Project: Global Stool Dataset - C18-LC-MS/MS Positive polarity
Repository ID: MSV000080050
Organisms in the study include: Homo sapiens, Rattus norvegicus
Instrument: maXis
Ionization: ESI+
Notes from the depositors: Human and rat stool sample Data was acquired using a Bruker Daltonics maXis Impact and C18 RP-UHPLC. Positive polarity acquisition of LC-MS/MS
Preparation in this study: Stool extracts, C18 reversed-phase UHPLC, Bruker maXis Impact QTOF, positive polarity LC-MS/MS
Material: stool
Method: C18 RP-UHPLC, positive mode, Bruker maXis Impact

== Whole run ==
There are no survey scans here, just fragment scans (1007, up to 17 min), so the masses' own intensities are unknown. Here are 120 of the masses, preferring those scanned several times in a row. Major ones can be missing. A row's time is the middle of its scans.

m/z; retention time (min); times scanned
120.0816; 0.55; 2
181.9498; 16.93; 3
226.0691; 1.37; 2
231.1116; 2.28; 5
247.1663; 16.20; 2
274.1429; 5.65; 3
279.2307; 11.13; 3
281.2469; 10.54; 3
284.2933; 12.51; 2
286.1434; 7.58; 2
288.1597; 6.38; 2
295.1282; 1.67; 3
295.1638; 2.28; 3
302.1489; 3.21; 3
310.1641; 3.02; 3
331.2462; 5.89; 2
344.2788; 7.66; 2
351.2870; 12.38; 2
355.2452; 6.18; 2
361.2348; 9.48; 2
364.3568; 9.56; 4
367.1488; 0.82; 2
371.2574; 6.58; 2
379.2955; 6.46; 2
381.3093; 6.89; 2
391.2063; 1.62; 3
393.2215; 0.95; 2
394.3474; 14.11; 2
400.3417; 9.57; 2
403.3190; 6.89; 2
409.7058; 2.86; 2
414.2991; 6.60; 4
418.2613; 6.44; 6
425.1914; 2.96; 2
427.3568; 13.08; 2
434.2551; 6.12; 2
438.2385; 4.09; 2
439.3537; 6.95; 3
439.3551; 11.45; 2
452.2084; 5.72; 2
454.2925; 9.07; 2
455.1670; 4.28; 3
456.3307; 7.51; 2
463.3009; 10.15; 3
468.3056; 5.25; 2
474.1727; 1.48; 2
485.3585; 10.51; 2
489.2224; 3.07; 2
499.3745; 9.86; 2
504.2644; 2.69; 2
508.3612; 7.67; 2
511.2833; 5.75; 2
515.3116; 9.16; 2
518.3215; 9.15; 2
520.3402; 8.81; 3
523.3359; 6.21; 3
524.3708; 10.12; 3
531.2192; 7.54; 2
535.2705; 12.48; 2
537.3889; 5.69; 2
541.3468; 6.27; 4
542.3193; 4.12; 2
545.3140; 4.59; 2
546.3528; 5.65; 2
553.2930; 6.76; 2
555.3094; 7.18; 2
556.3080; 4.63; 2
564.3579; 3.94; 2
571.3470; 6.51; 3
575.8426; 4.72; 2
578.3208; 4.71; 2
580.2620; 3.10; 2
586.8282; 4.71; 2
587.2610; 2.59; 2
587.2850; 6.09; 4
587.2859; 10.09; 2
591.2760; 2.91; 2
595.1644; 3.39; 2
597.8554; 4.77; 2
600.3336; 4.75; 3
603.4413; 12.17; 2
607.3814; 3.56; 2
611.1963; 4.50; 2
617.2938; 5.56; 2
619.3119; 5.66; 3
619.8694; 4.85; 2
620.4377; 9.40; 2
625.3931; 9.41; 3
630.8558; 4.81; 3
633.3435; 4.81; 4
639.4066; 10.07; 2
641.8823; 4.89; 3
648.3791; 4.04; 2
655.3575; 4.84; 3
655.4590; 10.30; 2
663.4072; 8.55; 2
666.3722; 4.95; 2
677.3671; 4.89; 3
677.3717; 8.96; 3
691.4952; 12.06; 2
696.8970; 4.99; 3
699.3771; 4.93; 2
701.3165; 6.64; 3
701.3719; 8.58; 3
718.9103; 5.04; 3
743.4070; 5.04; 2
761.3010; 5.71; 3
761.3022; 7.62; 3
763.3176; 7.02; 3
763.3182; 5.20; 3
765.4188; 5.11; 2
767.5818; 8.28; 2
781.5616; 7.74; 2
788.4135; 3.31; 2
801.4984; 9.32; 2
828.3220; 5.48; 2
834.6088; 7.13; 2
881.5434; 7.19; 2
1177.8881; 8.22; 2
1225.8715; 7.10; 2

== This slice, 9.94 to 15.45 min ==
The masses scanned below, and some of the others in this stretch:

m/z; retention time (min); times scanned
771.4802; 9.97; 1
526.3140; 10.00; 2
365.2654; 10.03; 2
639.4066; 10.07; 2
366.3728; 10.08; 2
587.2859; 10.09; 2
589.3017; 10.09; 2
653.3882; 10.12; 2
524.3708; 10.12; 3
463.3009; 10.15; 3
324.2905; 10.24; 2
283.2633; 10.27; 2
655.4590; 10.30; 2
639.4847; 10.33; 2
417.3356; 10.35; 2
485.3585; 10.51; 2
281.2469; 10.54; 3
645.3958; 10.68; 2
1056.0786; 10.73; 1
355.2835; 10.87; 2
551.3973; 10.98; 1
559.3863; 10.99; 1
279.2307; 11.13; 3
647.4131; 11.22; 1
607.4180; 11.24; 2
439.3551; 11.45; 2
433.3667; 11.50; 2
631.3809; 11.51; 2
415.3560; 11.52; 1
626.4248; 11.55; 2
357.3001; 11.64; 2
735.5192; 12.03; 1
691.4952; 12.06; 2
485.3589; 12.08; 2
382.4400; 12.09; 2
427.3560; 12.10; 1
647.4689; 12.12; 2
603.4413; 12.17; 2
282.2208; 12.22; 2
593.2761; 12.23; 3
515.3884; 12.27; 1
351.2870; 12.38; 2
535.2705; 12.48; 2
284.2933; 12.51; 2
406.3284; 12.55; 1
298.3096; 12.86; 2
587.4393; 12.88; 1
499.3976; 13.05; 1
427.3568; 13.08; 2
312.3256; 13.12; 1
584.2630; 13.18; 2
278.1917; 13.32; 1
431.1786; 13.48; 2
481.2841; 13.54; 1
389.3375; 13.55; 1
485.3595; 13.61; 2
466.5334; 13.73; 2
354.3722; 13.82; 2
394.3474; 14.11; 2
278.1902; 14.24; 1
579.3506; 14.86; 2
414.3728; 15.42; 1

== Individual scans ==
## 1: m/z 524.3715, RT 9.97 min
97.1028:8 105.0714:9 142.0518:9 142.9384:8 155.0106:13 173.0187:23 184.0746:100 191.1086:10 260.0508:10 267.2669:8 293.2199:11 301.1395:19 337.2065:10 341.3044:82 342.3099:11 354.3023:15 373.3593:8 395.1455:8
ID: Best ion formula, uncertain: C26H55NO7P+. (p = 0.84).
Peak formulas, by exact mass: 155.0106: C3H8O5P+; 267.2669: C18H35O+; 301.1395: C11H26O7P+; 341.3044: C21H41O3+

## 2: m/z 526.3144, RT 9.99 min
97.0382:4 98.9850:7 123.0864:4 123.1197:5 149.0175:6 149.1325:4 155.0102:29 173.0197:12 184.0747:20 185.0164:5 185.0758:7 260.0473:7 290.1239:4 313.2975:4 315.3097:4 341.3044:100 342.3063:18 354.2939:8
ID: Tentatively the lipid LPS 18:0 (C24H48NO9P, [M+H]+). (p = 0.55).
Peak formulas, by exact mass: 149.1325: C11H17+; 155.0102: C3H8O5P+; 173.0197: C3H10O6P+; 184.0747: C12H10NO+; 341.3044: C21H41O3+

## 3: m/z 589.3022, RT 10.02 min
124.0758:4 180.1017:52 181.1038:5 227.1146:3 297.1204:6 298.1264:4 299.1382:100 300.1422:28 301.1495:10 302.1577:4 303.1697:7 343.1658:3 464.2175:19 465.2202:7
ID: [M+H]+ of C33H40N4O6; a weak lead is C=CC1=C(C)C(Cc2[nH]c(Cc3[nH]c(C=C4NC(=O)C(C)=C4CC)c(C)c3CCC(=O)O)c(CCC(=O)O)c2C)NC1=O or something close to it. (p = 0.51).
Peak formulas, by exact mass: 180.1017: C10H14NO2+; 297.1204: C17H17N2O3+; 299.1382: C17H19N2O3+; 301.1495: C12H21N4O5+; 303.1697: C17H23N2O3+

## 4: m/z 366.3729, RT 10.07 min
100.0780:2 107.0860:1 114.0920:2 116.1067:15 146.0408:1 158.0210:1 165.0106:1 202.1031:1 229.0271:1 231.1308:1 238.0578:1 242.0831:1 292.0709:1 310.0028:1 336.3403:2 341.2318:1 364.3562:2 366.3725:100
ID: Best ion formula, uncertain: C24H48NO+. (p = 0.57).
Peak formulas, by exact mass: 107.0860: C8H11+; 116.1067: C6H14NO+; 366.3725: C24H48NO+ (precursor)

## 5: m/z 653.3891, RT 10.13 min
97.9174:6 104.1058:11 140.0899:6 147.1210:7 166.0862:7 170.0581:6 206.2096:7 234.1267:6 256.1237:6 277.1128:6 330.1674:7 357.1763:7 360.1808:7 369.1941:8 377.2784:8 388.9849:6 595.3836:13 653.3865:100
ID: Best ion formula, uncertain: C33H58NaO11+. Another ion of the same compound would help confirm this.

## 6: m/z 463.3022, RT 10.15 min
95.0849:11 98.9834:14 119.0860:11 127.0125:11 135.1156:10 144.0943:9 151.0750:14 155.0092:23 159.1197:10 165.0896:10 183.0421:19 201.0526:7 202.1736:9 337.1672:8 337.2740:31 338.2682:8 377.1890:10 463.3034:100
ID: By mass alone: 135.1156 C10H15+, 119.0860 C9H11+, 95.0849 C7H11+.

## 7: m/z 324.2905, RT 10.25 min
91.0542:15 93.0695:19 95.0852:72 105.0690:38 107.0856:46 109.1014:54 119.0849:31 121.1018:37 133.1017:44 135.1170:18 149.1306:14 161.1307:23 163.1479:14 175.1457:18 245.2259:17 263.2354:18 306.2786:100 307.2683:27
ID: Likely formula C20H37NO2 ([M+H]+, ion C20H38NO2+). (p = 0.93).
Peak formulas, by exact mass: 91.0542: C7H7+; 93.0695: C7H9+; 95.0852: C7H11+; 105.0690: C8H9+; 107.0856: C8H11+; 109.1014: C8H13+; 119.0849: C9H11+; 135.1170: C10H15+; 163.1479: C12H19+; 245.2259: C18H29+; 263.2354: C18H31O+ loss of C2H7NO; 306.2786: C20H36NO+ loss of H2O

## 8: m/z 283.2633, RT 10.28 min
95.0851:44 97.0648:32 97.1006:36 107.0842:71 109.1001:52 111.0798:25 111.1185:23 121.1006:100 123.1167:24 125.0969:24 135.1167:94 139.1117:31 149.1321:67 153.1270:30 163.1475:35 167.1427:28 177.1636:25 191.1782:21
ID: Likely formula C18H34O2 ([M+H]+, ion C18H35O2+). (p = 0.85). Class: Fatty Acyls.
Peak formulas, by exact mass: 95.0851: C7H11+; 97.0648: C6H9O+; 97.1006: C7H13+; 107.0842: C8H11+; 109.1001: C8H13+; 111.0798: C7H11O+; 121.1006: C9H13+; 123.1167: C9H15+; 135.1167: C10H15+; 139.1117: C9H15O+; 149.1321: C11H17+; 153.1270: C10H17O+; 167.1427: C11H19O+

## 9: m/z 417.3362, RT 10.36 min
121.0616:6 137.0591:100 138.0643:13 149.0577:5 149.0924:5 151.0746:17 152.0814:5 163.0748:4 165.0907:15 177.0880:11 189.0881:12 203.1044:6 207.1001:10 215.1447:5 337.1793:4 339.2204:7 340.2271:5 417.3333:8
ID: Likely formula C27H44O3 ([M+H]+, ion C27H45O3+). (p = 0.74).
Peak formulas, by exact mass: 137.0591: C8H9O2+; 151.0746: C9H11O2+; 163.0748: C10H11O2+; 165.0907: C10H13O2+; 207.1001: C12H15O3+; 417.3333: C27H45O3+ (precursor)

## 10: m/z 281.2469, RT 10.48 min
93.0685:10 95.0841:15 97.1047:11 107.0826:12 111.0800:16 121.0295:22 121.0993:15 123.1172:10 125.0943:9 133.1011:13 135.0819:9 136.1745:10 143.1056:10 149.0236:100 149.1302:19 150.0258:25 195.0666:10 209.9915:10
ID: Best ion formula, uncertain: C18H33O2+. Much of the strong signal is not assigned to this ion.

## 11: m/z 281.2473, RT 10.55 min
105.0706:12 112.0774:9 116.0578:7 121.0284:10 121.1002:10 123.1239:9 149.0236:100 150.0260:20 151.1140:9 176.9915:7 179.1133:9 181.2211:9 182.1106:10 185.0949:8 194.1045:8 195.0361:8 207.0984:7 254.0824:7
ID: Best ion formula, uncertain: C18H33O2+. Much of the strong signal is not assigned to this ion.

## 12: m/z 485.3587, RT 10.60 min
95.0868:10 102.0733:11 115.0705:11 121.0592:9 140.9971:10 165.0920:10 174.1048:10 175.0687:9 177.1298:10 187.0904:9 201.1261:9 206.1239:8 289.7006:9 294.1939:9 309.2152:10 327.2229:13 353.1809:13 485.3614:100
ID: Best ion formula, uncertain: C31H49O4+. A better scan would help confirm this.

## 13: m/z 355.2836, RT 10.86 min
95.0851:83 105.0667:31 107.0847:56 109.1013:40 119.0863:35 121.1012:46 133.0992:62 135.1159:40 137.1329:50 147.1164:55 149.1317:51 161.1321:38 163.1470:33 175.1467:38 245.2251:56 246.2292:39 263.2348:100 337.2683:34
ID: Likely formula C21H38O4 ([M+H]+, ion C21H39O4+). (p = 0.91).
Peak formulas, by exact mass: 95.0851: C7H11+; 107.0847: C8H11+; 109.1013: C8H13+; 121.1012: C9H13+; 135.1159: C10H15+; 137.1329: C10H17+; 147.1164: C11H15+; 149.1317: C11H17+; 161.1321: C12H17+; 163.1470: C12H19+; 175.1467: C13H19+; 245.2251: C18H29+; 263.2348: C18H31O+ loss of C3H8O3

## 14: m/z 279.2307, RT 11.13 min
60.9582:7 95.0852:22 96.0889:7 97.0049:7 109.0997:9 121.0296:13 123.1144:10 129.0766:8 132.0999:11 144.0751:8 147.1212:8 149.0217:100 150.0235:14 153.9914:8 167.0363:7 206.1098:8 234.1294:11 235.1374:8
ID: Best ion formula, uncertain: C18H31O2+. Much of the strong signal is not assigned to this ion.

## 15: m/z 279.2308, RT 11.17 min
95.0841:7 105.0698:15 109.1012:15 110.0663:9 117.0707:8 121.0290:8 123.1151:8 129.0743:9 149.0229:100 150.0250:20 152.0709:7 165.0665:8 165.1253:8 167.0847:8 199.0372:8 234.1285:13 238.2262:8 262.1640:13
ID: Best ion formula, uncertain: C18H31O2+. Much of the strong signal is not assigned to this ion.

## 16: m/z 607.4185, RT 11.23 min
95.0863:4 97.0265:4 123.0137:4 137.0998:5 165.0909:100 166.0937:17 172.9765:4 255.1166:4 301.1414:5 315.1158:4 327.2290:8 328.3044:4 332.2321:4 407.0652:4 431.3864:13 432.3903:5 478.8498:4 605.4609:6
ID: Best ion formula, uncertain: C35H59O8+. (p = 0.88).
Peak formulas, by exact mass: 165.0909: C10H13O2+; 301.1414: C18H21O4+; 327.2290: C22H31O2+; 431.3864: C29H51O2+

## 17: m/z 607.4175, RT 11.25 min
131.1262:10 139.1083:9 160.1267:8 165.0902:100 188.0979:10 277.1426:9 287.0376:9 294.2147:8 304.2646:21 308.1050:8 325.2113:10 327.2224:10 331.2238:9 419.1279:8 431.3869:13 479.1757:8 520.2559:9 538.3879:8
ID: Best ion formula, uncertain: C35H59O8+. (p = 0.80).
Peak formulas, by exact mass: 165.0902: C10H13O2+; 277.1426: C16H21O4+; 331.2238: C21H31O3+; 431.3869: C29H51O2+

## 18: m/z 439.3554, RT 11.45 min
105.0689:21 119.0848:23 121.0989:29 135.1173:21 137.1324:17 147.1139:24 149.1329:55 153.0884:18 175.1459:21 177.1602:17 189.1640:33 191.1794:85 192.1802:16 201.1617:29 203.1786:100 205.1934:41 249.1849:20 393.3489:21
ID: Ion formula C30H47O2+; adduct and structure open.

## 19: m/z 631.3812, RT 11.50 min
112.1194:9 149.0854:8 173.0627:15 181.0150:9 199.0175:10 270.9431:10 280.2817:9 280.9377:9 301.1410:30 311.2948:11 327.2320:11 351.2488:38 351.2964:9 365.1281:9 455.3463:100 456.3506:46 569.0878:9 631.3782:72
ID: Best ion formula, uncertain: C34H56NaO9+. (p = 0.53).
Peak formulas, by exact mass: 311.2948: C20H39O2+; 327.2320: C22H31O2+; 351.2488: C19H36NaO4+; 455.3463: C28H48NaO3+; 631.3782: C34H56NaO9+ (precursor)

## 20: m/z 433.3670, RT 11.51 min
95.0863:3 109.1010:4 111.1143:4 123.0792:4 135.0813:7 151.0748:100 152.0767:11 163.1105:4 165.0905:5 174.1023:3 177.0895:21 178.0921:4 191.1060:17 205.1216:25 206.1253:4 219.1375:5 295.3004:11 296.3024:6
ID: Best ion formula, uncertain: C28H49O3+. (p = 0.70).
Candidates for C28H48O3 [M+H]+, with the chance of each: 13'-Hydroxy-gamma-tocopherol, Cc1c(O)cc2c(c1C)OC(C)(CCCC(C)CCCC(C)CCCC(C)CO)CC2 0.19; Cc1cc(O)c(C)c2c1OC(C)(CCCC(C)CCCC(C)CCCC(C)CO)CC2 (in silico) 0.03; none of these 0.78
Peak formulas, by exact mass: 123.0792: C8H11O+; 151.0748: C9H11O2+; 163.1105: C11H15O+; 165.0905: C10H13O2+; 177.0895: C11H13O2+; 191.1060: C12H15O2+; 205.1216: C13H17O2+; 219.1375: C14H19O2+

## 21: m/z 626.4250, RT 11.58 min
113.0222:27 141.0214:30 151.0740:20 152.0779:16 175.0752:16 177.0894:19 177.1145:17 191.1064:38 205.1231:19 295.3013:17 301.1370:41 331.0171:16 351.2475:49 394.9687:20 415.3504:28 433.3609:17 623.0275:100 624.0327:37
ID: Best ion formula, uncertain: C34H60NO9+. A better scan would help confirm this.

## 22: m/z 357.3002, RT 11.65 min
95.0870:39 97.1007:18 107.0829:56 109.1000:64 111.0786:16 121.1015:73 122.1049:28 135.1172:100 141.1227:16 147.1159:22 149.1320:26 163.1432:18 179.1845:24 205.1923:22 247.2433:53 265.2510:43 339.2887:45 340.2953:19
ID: Likely formula C21H40O4 ([M+H]+, ion C21H41O4+).

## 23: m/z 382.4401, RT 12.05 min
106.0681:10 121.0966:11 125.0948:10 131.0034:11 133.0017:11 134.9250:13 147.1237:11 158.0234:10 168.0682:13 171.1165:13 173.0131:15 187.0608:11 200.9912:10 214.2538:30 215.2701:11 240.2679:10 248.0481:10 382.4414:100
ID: Best ion formula, uncertain: C26H56N+.

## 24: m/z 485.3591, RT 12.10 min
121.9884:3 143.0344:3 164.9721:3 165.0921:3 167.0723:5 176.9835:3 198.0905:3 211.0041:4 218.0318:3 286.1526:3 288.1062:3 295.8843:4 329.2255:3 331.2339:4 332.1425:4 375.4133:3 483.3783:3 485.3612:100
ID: Ion formula C29H50NaO4+; adduct and structure open. Another ion of the same compound would help confirm this.

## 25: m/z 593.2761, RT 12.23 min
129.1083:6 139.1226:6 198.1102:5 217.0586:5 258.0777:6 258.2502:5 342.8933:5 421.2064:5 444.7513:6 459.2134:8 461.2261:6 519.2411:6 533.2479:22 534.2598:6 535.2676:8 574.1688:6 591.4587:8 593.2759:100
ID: Best ion formula, uncertain: C35H37N4O5+. A better scan would help confirm this.

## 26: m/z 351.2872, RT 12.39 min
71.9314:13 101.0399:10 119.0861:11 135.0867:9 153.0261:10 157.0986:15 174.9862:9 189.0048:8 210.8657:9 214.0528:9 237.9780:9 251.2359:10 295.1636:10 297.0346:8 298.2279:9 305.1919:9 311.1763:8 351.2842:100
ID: Best ion formula, uncertain: C20H40NaO3+. Another ion of the same compound would help confirm this.

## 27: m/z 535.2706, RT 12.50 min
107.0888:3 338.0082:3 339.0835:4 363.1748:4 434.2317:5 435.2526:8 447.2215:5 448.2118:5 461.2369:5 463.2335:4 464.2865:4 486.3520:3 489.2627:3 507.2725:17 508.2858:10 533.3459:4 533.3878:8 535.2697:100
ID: Mass differences fit CO to 507.2725, CH2O2 to 489.2627.

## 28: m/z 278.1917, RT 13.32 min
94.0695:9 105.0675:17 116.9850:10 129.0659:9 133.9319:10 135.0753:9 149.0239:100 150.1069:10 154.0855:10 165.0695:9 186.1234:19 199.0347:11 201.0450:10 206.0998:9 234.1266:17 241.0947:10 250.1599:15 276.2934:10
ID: Best ion formula, uncertain: C20H24N+. A better scan would help confirm this. Much of the strong signal is not assigned to this ion.

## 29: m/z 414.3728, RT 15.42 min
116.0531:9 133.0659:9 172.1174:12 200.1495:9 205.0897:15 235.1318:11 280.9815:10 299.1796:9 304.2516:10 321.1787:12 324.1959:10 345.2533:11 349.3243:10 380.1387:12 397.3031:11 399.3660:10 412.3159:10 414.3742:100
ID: Best ion formula, uncertain: C28H48NO+.

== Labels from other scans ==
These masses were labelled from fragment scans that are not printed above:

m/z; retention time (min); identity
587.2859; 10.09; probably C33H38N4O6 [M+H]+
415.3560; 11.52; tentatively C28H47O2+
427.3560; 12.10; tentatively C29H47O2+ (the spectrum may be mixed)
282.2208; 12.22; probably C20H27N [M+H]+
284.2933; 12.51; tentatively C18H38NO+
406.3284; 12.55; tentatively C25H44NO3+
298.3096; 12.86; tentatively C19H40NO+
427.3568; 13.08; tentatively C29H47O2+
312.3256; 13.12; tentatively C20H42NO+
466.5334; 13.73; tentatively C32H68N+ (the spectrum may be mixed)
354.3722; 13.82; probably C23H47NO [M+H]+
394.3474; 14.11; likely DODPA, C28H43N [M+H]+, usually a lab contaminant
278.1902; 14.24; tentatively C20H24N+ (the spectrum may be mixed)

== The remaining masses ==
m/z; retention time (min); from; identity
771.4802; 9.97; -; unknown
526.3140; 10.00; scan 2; tentatively LPS 18:0, C24H48NO9P [M+H]+
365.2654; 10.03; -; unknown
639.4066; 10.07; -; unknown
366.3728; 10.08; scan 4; tentatively C24H48NO+
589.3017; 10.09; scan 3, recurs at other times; tentatively C=CC1=C(C)C(Cc2[nH]c(Cc3[nH]c(C=C4NC(=O)C(C)=C4CC)c(C)c3CCC(=O)O)c(CCC(=O)O)c2C)NC1=O or an isomer, C33H40N4O6 [M+H]+ (perhaps background, or a peak's tail)
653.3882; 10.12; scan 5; tentatively C33H58NaO11+
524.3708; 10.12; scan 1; tentatively C26H55NO7P+
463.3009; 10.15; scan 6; unknown
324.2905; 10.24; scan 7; probably C20H37NO2 [M+H]+
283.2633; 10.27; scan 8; probably C18H34O2 [M+H]+
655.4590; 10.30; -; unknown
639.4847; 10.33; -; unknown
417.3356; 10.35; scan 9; probably C27H44O3 [M+H]+
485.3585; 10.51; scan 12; tentatively C31H49O4+
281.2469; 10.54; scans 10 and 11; tentatively C18H33O2+ (the spectrum may be mixed)
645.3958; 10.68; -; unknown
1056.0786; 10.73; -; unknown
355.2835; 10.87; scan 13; probably C21H38O4 [M+H]+
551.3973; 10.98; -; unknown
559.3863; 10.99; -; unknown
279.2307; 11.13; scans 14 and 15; tentatively C18H31O2+ (the spectrum may be mixed)
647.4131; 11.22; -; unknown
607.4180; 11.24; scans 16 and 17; tentatively C35H59O8+
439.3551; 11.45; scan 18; probably C30H47O2+
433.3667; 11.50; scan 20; tentatively C28H49O3+
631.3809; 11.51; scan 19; tentatively C34H56NaO9+
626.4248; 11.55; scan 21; tentatively C34H60NO9+
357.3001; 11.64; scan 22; probably C21H40O4 [M+H]+
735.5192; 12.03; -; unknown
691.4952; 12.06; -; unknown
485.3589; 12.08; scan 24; probably C29H50NaO4+
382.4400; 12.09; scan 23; tentatively C26H56N+
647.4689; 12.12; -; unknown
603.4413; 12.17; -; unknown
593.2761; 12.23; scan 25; tentatively C35H37N4O5+
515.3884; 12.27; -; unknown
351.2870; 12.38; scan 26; tentatively C20H40NaO3+
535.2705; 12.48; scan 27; unknown
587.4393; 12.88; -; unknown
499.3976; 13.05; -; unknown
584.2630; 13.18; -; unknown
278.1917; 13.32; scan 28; tentatively C20H24N+ (the spectrum may be mixed)
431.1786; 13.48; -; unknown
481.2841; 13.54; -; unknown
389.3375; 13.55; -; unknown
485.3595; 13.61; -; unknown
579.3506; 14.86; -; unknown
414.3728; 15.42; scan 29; tentatively C28H48NO+